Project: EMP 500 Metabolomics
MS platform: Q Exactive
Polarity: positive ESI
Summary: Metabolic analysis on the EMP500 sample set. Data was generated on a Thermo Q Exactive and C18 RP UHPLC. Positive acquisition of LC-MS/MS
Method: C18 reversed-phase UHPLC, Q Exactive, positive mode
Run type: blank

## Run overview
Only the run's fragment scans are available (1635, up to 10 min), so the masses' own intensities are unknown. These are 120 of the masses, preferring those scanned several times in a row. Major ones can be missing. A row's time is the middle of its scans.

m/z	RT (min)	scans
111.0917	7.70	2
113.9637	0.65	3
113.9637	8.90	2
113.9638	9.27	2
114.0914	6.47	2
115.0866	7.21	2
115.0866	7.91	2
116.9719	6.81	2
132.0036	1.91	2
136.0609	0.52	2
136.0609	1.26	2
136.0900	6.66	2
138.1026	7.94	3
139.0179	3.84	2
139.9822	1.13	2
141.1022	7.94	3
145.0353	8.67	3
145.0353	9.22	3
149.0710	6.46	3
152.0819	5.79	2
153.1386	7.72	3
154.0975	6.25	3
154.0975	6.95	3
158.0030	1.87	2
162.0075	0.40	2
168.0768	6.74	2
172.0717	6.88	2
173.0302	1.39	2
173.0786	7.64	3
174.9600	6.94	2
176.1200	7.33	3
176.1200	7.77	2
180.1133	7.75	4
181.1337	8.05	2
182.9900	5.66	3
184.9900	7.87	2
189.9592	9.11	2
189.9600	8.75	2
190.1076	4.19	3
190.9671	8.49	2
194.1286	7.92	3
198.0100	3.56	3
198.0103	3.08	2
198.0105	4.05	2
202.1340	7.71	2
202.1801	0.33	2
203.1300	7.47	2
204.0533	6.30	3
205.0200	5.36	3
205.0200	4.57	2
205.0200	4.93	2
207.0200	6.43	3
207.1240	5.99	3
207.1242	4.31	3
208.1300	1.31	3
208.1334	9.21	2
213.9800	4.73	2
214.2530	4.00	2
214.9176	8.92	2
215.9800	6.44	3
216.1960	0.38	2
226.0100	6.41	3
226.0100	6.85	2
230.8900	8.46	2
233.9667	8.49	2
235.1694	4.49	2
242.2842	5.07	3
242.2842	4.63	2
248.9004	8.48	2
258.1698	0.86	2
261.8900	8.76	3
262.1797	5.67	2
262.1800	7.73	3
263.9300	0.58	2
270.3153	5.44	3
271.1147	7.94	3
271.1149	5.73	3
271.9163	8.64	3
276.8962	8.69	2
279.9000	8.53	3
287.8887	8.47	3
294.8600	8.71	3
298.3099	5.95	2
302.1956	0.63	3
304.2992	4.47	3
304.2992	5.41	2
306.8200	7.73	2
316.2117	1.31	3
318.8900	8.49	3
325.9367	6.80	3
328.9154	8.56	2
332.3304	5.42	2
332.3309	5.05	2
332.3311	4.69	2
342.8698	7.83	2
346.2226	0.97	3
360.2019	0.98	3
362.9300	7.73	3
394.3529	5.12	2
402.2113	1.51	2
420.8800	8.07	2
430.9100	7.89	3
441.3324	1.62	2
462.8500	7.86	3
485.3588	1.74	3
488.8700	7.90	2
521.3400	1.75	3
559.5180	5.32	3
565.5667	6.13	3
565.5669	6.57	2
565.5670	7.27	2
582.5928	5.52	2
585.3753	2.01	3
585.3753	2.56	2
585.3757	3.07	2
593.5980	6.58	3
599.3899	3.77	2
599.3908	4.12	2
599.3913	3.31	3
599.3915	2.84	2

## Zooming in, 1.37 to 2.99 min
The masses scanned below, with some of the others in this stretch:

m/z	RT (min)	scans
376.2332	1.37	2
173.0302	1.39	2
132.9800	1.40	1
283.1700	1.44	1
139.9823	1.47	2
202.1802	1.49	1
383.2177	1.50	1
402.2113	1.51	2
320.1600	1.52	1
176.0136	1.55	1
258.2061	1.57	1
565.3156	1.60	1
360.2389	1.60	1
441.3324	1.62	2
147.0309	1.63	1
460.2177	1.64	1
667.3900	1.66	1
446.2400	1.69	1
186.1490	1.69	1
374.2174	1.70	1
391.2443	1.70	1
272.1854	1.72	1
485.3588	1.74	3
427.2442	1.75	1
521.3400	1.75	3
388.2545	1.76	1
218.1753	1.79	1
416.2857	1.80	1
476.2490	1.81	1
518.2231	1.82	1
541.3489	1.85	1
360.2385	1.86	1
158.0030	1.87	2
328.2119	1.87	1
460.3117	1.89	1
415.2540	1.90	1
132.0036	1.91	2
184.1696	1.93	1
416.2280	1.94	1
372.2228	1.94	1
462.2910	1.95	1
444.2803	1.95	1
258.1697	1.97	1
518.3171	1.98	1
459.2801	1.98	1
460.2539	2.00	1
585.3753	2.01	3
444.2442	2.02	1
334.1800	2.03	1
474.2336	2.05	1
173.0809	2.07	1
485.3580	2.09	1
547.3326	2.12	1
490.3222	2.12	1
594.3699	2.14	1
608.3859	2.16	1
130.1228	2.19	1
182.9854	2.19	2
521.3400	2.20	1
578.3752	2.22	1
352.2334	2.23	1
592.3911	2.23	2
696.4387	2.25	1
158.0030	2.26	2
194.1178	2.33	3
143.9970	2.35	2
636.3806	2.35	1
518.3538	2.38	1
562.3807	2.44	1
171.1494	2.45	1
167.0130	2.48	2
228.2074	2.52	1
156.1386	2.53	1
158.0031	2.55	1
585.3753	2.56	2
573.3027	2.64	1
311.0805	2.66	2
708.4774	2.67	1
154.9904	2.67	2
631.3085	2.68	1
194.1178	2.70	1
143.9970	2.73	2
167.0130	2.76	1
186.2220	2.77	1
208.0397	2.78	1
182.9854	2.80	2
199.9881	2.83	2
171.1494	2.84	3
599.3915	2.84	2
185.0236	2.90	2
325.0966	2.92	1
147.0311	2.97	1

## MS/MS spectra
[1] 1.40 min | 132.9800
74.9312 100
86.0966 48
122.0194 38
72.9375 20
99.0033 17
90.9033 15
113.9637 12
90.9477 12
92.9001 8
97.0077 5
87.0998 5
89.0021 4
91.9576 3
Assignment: Likely inorganic or metal-containing ion. This scan alone may not settle the call.

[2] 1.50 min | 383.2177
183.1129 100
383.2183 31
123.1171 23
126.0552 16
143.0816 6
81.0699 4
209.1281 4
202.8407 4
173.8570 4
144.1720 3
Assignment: Ion formula probably C19H31N2O6+.
Assigned peaks: m/z 81.0699 C6H9+ | m/z 123.1171 C9H15+ | m/z 126.0552 C6H8NO2+ | m/z 143.0816 C6H11N2O2+ | m/z 183.1129 C9H15N2O2+ | m/z 209.1281 C11H17N2O2+ | m/z 383.2183 C19H31N2O6+ precursor
Possible structures for C19H30N2O6 [M+H]+ (probability): CC1(C)CC(OC(=O)CCC(=O)O)CC(C)(C)N1CCN1C(=O)CCC1=O (in silico): 0.14 | something else: 0.86

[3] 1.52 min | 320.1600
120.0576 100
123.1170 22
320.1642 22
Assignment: [M+H]+ of C16H21N3O4; a weak lead is Phe-Pro-Gly, NC(Cc1ccccc1)C(=O)N1CCCC1C(=O)NCC(=O)O or something close to it. This scan alone may not settle the call.
Assigned peaks: m/z 120.0576 C8H8O+• | m/z 123.1170 C9H15+ | m/z 320.1642 C16H22N3O4+ precursor

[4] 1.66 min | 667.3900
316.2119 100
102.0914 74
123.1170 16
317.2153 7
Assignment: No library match. Formula: undetermined. By mass alone: 123.1170 C9H15+, 102.0914 C5H12NO+.

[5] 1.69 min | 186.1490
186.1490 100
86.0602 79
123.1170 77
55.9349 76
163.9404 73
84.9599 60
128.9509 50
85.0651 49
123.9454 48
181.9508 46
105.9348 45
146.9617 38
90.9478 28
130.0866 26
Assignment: The ion is C10H20NO2+. Some main peaks are unassigned, so the spectrum may be mixed.

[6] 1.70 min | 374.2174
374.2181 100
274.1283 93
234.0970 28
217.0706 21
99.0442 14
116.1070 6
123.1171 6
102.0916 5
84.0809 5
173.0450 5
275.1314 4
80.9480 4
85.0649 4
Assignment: Ion formula probably C18H32NO7+.
Assigned peaks: m/z 84.0809 C5H10N+ | m/z 99.0442 C5H7O2+ | m/z 102.0916 C5H12NO+ | m/z 116.1070 C6H14NO+ | m/z 123.1171 C9H15+ | m/z 173.0450 C7H9O5+ | m/z 217.0706 C9H13O6+ | m/z 234.0970 C9H16NO6+ | m/z 274.1283 C12H20NO6+ | m/z 374.2181 C18H32NO7+ precursor

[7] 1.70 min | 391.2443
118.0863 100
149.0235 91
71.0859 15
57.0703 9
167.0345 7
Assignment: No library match. Formula: undetermined. By mass alone: 118.0863 C5H12NO2+, 71.0859 C5H11+, 57.0703 C4H9+.

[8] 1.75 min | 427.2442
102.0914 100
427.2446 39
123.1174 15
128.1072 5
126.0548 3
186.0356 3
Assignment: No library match. Formula candidates: C21H35N2O7+, score 0.37. By mass alone: 123.1174 C9H15+, 102.0914 C5H12NO+.

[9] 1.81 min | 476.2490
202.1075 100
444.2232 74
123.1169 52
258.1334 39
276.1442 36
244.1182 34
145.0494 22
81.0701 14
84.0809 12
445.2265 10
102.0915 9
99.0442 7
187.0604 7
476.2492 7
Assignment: Ion formula probably C22H38NO10+.
Assigned peaks: m/z 81.0701 C6H9+ | m/z 84.0809 C5H10N+ | m/z 99.0442 C5H7O2+ | m/z 102.0915 C5H12NO+ | m/z 123.1169 C9H15+ | m/z 145.0494 C6H9O4+ | m/z 187.0604 C8H11O5+ | m/z 202.1075 C9H16NO4+ | m/z 244.1182 C11H18NO5+ | m/z 258.1334 C12H20NO5+ | m/z 276.1442 C12H22NO6+ | m/z 444.2232 C21H34NO9+ (loss of CH4O) | m/z 476.2492 C22H38NO10+ precursor

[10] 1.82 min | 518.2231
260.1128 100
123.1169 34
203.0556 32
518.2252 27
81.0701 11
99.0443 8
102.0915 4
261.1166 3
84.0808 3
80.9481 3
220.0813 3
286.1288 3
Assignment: Ion formula probably C23H36NO12+. Another ion of the same compound would help confirm this.
Assigned peaks: m/z 81.0701 C6H9+ | m/z 99.0443 C5H7O2+ | m/z 102.0915 C5H12NO+ | m/z 123.1169 C9H15+ | m/z 203.0556 C8H11O6+ | m/z 260.1128 C11H18NO6+ | m/z 518.2252 C23H36NO12+ precursor

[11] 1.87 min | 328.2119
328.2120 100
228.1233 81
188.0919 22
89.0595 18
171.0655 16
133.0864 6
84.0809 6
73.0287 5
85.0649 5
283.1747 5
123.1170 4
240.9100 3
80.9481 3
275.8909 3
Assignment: Ion formula probably C17H30NO5+.
Assigned peaks: m/z 73.0287 C3H5O2+ | m/z 84.0809 C5H10N+ | m/z 85.0649 C5H9O+ | m/z 123.1170 C9H15+ | m/z 171.0655 C8H11O4+ | m/z 188.0919 C8H14NO4+ | m/z 228.1233 C11H18NO4+ | m/z 328.2120 C17H30NO5+ precursor

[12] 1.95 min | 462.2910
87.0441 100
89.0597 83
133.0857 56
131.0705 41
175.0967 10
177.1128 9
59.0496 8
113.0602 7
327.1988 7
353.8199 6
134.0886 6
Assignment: [M+NH4]+ of C19H40O11; a weak lead is OCCOCCOCCOCCOCCOCCOCCOCCOCCOCO or something close to it.
Assigned peaks: m/z 59.0496 C3H7O+ | m/z 87.0441 C4H7O2+ | m/z 89.0597 C4H9O2+ | m/z 113.0602 C6H9O2+ | m/z 131.0705 C6H11O3+ | m/z 133.0857 C6H13O3+ | m/z 175.0967 C8H15O4+ | m/z 177.1128 C8H17O4+

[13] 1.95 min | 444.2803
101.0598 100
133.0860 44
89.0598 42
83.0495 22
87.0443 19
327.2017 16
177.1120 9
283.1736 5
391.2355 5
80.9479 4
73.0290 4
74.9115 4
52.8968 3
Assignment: Ion C19H42NO10+, likely [M+NH4]+ of C19H38O10; structure open.
Assigned peaks: m/z 83.0495 C5H7O+ | m/z 87.0443 C4H7O2+ | m/z 89.0598 C4H9O2+ | m/z 101.0598 C5H9O2+ | m/z 133.0860 C6H13O3+ | m/z 177.1120 C8H17O4+ | m/z 327.2017 C14H31O8+

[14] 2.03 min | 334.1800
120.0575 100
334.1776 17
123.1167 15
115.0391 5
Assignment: Ion C16H29ClNO4+, likely [M+H]+ of C16H28ClNO4; structure open.
Assigned peaks: m/z 115.0391 C5H7O3+ | m/z 120.0575 C5H11ClN+ | m/z 123.1167 C9H15+ | m/z 334.1776 C16H29ClNO4+ precursor
Possible structures for C16H28ClNO4 [M+H]+ (probability): CC1(C)CC(OC(=O)CCCC(=O)O)CC(C)(C)N1CCCl (in silico): 0.14 | something else: 0.86

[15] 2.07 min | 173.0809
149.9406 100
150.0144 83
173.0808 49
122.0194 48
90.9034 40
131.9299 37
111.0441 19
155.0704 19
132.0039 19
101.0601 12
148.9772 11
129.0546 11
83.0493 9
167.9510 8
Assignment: The ion is C8H13O4+. Possibly formed in the source. Some main peaks are unassigned, so the spectrum may be mixed.

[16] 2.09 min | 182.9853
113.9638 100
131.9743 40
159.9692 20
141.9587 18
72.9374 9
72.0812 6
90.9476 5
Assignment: Likely inorganic or metal-containing ion.

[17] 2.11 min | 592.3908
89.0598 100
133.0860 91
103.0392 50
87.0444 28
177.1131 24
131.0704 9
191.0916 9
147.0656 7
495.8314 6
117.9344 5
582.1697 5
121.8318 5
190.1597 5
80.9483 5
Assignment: Ion C26H58NO13+, likely [M+NH4]+ of C26H54O13; structure open.
Assigned peaks: m/z 87.0444 C4H7O2+ | m/z 89.0598 C4H9O2+ | m/z 103.0392 C4H7O3+ | m/z 131.0704 C6H11O3+ | m/z 133.0860 C6H13O3+ | m/z 147.0656 C6H11O4+ | m/z 177.1131 C8H17O4+ | m/z 190.1597 C13H20N+ | m/z 191.0916 C8H15O5+

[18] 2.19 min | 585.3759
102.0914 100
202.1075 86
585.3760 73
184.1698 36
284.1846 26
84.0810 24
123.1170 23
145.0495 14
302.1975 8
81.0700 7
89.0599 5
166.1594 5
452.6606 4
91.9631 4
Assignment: Ion formula probably C30H53N2O9+.
Assigned peaks: m/z 81.0700 C6H9+ | m/z 84.0810 C5H10N+ | m/z 89.0599 C4H9O2+ | m/z 102.0914 C5H12NO+ | m/z 123.1170 C9H15+ | m/z 145.0495 C6H9O4+ | m/z 166.1594 C11H20N+ | m/z 184.1698 C11H22NO+ | m/z 202.1075 C9H16NO4+ | m/z 284.1846 C15H26NO4+ | m/z 302.1975 C15H28NO5+ | m/z 585.3760 C30H53N2O9+ precursor
Possible structures for C30H52N2O9 [M+H]+ (probability): CC1(C)CC(OC(=O)CCC(=O)OC2CC(C)(C)N(CCOC(=O)CCC(=O)O)C(C)(C)C2)CC(C)(C)N1CCO (in silico): 0.10 | something else: 0.90

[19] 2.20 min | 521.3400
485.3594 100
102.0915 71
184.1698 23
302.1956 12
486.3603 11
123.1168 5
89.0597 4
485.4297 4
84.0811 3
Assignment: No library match. Formula: undetermined. By mass alone: 123.1168 C9H15+, 102.0915 C5H12NO+.

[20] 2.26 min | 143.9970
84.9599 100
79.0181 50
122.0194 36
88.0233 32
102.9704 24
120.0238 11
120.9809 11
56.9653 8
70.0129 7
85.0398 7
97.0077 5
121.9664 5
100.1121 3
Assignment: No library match. Formula: undetermined. By mass alone: 79.0181 C5H3O+.

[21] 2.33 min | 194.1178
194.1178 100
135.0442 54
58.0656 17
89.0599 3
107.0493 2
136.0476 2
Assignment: Ion C11H16NO2+, likely [M]+ of C11H16NO2; structure open.
Assigned peaks: m/z 58.0656 C3H8N+ | m/z 107.0493 C7H7O+ (loss of C4H9NO) | m/z 135.0442 C8H7O2+ (loss of C3H9N) | m/z 194.1178 C11H16NO2+ precursor
Possible structures for C11H16NO2 [M]+ (probability): (4-carboxyphenyl)methyl-trimethylazanium, C[N+](C)(C)Cc1ccc(C(=O)O)cc1: 0.57 | (3-carboxyphenyl)methyl-trimethylazanium, C[N+](C)(C)Cc1cccc(C(=O)O)c1: 0.06 | something else: 0.37

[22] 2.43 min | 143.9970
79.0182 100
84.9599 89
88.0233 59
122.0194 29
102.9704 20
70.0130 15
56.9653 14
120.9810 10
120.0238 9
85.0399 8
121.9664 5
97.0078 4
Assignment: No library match. Formula: undetermined. By mass alone: 79.0182 C5H3O+.

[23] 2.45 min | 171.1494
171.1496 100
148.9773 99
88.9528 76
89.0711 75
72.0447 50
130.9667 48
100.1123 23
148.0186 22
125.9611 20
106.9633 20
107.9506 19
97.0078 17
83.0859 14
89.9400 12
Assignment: Ion C9H19N2O+, likely [M+H]+ of C9H18N2O; structure open. Some main peaks are unassigned, so the spectrum may be mixed.

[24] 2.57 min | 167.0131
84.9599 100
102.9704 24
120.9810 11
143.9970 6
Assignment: Likely inorganic or metal-containing ion.

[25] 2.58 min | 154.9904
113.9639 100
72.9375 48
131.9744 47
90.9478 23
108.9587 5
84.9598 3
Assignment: Likely inorganic or metal-containing ion.

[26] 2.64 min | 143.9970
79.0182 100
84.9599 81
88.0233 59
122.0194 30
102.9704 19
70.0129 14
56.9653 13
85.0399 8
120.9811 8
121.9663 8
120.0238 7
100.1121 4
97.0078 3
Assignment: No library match. Formula: undetermined. By mass alone: 79.0182 C5H3O+.

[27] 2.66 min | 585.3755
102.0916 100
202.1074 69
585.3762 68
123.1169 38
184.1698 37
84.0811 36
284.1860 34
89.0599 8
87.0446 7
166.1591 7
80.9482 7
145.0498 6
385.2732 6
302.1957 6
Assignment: Ion formula probably C30H53N2O9+.
Assigned peaks: m/z 84.0811 C5H10N+ | m/z 87.0446 C4H7O2+ | m/z 89.0599 C4H9O2+ | m/z 102.0916 C5H12NO+ | m/z 123.1169 C9H15+ | m/z 145.0498 C6H9O4+ | m/z 166.1591 C11H20N+ | m/z 184.1698 C11H22NO+ | m/z 202.1074 C9H16NO4+ | m/z 284.1860 C15H26NO4+ | m/z 302.1957 C15H28NO5+ | m/z 585.3762 C30H53N2O9+ precursor
Possible structures for C30H52N2O9 [M+H]+ (probability): CC1(C)CC(OC(=O)CCC(=O)OC2CC(C)(C)N(CCOC(=O)CCC(=O)O)C(C)(C)C2)CC(C)(C)N1CCO (in silico): 0.10 | something else: 0.90

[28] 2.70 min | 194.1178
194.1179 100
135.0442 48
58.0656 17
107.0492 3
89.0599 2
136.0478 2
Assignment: Ion C11H16NO2+, likely [M]+ of C11H16NO2; structure open.
Assigned peaks: m/z 58.0656 C3H8N+ | m/z 107.0492 C7H7O+ (loss of C4H9NO) | m/z 135.0442 C8H7O2+ (loss of C3H9N) | m/z 194.1179 C11H16NO2+ precursor
Possible structures for C11H16NO2 [M]+ (probability): (4-carboxyphenyl)methyl-trimethylazanium, C[N+](C)(C)Cc1ccc(C(=O)O)cc1: 0.57 | (3-carboxyphenyl)methyl-trimethylazanium, C[N+](C)(C)Cc1cccc(C(=O)O)c1: 0.06 | something else: 0.37

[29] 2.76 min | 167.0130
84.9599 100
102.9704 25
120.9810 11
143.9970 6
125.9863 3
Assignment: Likely inorganic or metal-containing ion.

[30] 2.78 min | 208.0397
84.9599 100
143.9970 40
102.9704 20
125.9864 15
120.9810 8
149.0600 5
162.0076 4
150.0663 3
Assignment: Probably not a sample metabolite as such: calcium adduct ion, CaC7H10N3O2+.

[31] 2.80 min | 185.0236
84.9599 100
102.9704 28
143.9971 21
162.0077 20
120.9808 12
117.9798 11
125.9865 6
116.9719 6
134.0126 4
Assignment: Probably not a sample metabolite as such: calcium adduct ion, CaC5H9N2O3+.

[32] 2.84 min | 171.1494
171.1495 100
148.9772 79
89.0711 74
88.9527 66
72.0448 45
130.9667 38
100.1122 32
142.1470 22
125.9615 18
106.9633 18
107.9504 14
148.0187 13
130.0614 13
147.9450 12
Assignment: Ion C9H19N2O+, likely [M+H]+ of C9H18N2O; structure open. Some main peaks are unassigned, so the spectrum may be mixed.

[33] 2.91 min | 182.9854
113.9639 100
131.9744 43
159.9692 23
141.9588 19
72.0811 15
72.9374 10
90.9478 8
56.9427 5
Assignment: Likely inorganic or metal-containing ion.

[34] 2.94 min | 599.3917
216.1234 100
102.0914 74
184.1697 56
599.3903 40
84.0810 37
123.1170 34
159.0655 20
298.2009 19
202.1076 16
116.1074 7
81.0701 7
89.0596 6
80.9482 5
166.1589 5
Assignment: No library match. Formula candidates: C31H55N2O9+, score 0.15. By mass alone: 166.1589 C11H20N+, 123.1170 C9H15+, 116.1074 C6H14NO+, 102.0914 C5H12NO+, 89.0596 C4H9O2+, 84.0810 C5H10N+, 81.0701 C6H9+. Often a marker: 84.0810 (lysine or pipecolate immonium); isomers are possible.

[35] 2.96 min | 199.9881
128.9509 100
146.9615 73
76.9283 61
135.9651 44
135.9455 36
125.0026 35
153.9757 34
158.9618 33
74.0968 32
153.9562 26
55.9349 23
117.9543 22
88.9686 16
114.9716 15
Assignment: Likely inorganic or metal-containing ion.

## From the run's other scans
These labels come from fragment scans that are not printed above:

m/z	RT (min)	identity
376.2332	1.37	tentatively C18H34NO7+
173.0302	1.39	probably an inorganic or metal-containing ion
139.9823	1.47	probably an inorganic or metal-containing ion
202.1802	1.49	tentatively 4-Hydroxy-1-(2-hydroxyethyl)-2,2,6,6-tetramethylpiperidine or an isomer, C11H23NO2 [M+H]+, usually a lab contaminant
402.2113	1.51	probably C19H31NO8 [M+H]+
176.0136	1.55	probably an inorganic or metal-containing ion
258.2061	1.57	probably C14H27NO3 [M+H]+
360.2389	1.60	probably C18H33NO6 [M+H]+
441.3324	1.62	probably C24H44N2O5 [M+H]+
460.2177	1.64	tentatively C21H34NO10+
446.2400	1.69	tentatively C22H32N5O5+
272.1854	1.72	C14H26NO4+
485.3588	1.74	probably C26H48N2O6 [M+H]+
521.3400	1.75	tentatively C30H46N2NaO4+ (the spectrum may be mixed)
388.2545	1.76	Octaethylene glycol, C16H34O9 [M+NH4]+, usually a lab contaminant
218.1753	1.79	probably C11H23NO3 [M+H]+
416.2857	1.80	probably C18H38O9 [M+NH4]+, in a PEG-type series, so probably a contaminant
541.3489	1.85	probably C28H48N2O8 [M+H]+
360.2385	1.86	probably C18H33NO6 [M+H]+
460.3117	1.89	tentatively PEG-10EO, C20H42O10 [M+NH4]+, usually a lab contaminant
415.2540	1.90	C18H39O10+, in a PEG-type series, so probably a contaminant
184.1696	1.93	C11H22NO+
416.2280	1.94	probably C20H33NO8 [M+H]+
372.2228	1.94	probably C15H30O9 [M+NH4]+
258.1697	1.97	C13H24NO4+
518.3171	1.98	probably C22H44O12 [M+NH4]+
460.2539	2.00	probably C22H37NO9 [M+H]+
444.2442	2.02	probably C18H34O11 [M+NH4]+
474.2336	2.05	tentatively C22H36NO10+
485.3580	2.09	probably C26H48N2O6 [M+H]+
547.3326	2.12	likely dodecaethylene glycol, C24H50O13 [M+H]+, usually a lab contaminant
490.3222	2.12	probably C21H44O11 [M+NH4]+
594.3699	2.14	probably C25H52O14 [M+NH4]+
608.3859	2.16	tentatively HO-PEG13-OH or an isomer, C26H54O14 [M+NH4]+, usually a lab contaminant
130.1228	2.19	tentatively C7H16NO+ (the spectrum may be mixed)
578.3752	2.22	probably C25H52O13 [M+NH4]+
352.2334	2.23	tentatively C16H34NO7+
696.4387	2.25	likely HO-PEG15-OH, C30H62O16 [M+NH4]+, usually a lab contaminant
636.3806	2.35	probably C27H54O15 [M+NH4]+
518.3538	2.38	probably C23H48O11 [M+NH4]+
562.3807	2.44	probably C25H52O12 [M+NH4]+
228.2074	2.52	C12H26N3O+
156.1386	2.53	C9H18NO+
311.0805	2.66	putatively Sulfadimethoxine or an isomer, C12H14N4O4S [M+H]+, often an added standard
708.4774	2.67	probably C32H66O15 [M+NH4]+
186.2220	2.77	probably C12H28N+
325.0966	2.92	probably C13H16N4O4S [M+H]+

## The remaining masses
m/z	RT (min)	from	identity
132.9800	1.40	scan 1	probably an inorganic or metal-containing ion
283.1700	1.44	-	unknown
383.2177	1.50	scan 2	tentatively C19H31N2O6+
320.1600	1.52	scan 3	tentatively Phe-Pro-Gly or an isomer, C16H21N3O4 [M+H]+
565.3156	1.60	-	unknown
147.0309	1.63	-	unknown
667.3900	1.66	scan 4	unknown
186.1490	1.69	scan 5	probably C10H20NO2+ (the spectrum may be mixed)
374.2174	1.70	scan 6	tentatively C18H32NO7+
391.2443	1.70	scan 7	unknown
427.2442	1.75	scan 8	unknown
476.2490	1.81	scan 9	tentatively C22H38NO10+
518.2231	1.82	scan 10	tentatively C23H36NO12+
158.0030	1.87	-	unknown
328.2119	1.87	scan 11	tentatively C17H30NO5+
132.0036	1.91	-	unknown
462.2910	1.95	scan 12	tentatively OCCOCCOCCOCCOCCOCCOCCOCCOCCOCO or an isomer, C19H40O11 [M+NH4]+, usually a lab contaminant
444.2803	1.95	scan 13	probably C19H38O10 [M+NH4]+
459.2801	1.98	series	probably a PEG-type polymer or detergent, one of a series 44.026 Da apart in neutral mass
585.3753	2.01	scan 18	tentatively C30H53N2O9+
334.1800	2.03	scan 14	probably C16H28ClNO4 [M+H]+
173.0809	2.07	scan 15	probably C8H13O4+ (the spectrum may be mixed)
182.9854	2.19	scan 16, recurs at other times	probably an inorganic or metal-containing ion (perhaps background, or a peak's tail)
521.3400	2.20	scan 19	unknown
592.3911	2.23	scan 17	probably C26H54O13 [M+NH4]+, in a PEG-type series, so probably a contaminant
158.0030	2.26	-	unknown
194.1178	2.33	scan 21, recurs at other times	probably C11H16NO2 [M]+ (perhaps background, or a peak's tail)
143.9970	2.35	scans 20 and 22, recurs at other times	unknown (perhaps background, or a peak's tail)
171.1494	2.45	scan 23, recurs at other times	probably C9H18N2O [M+H]+ (the spectrum may be mixed) (perhaps background, or a peak's tail)
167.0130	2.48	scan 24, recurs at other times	probably an inorganic or metal-containing ion (perhaps background, or a peak's tail)
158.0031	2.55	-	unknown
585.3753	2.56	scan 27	tentatively C30H53N2O9+
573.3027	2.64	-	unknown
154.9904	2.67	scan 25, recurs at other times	probably an inorganic or metal-containing ion (perhaps background, or a peak's tail)
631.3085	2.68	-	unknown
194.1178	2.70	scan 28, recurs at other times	probably C11H16NO2 [M]+ (perhaps background, or a peak's tail)
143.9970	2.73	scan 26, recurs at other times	unknown (perhaps background, or a peak's tail)
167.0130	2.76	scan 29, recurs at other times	probably an inorganic or metal-containing ion (perhaps background, or a peak's tail)
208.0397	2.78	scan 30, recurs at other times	probably a calcium adduct ion (perhaps background, or a peak's tail)
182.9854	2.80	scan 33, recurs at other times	probably an inorganic or metal-containing ion (perhaps background, or a peak's tail)
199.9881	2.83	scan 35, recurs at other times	probably an inorganic or metal-containing ion (perhaps background, or a peak's tail)
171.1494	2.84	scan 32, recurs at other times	probably C9H18N2O [M+H]+ (the spectrum may be mixed) (perhaps background, or a peak's tail)
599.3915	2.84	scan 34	unknown
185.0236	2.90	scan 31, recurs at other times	probably a calcium adduct ion (perhaps background, or a peak's tail)
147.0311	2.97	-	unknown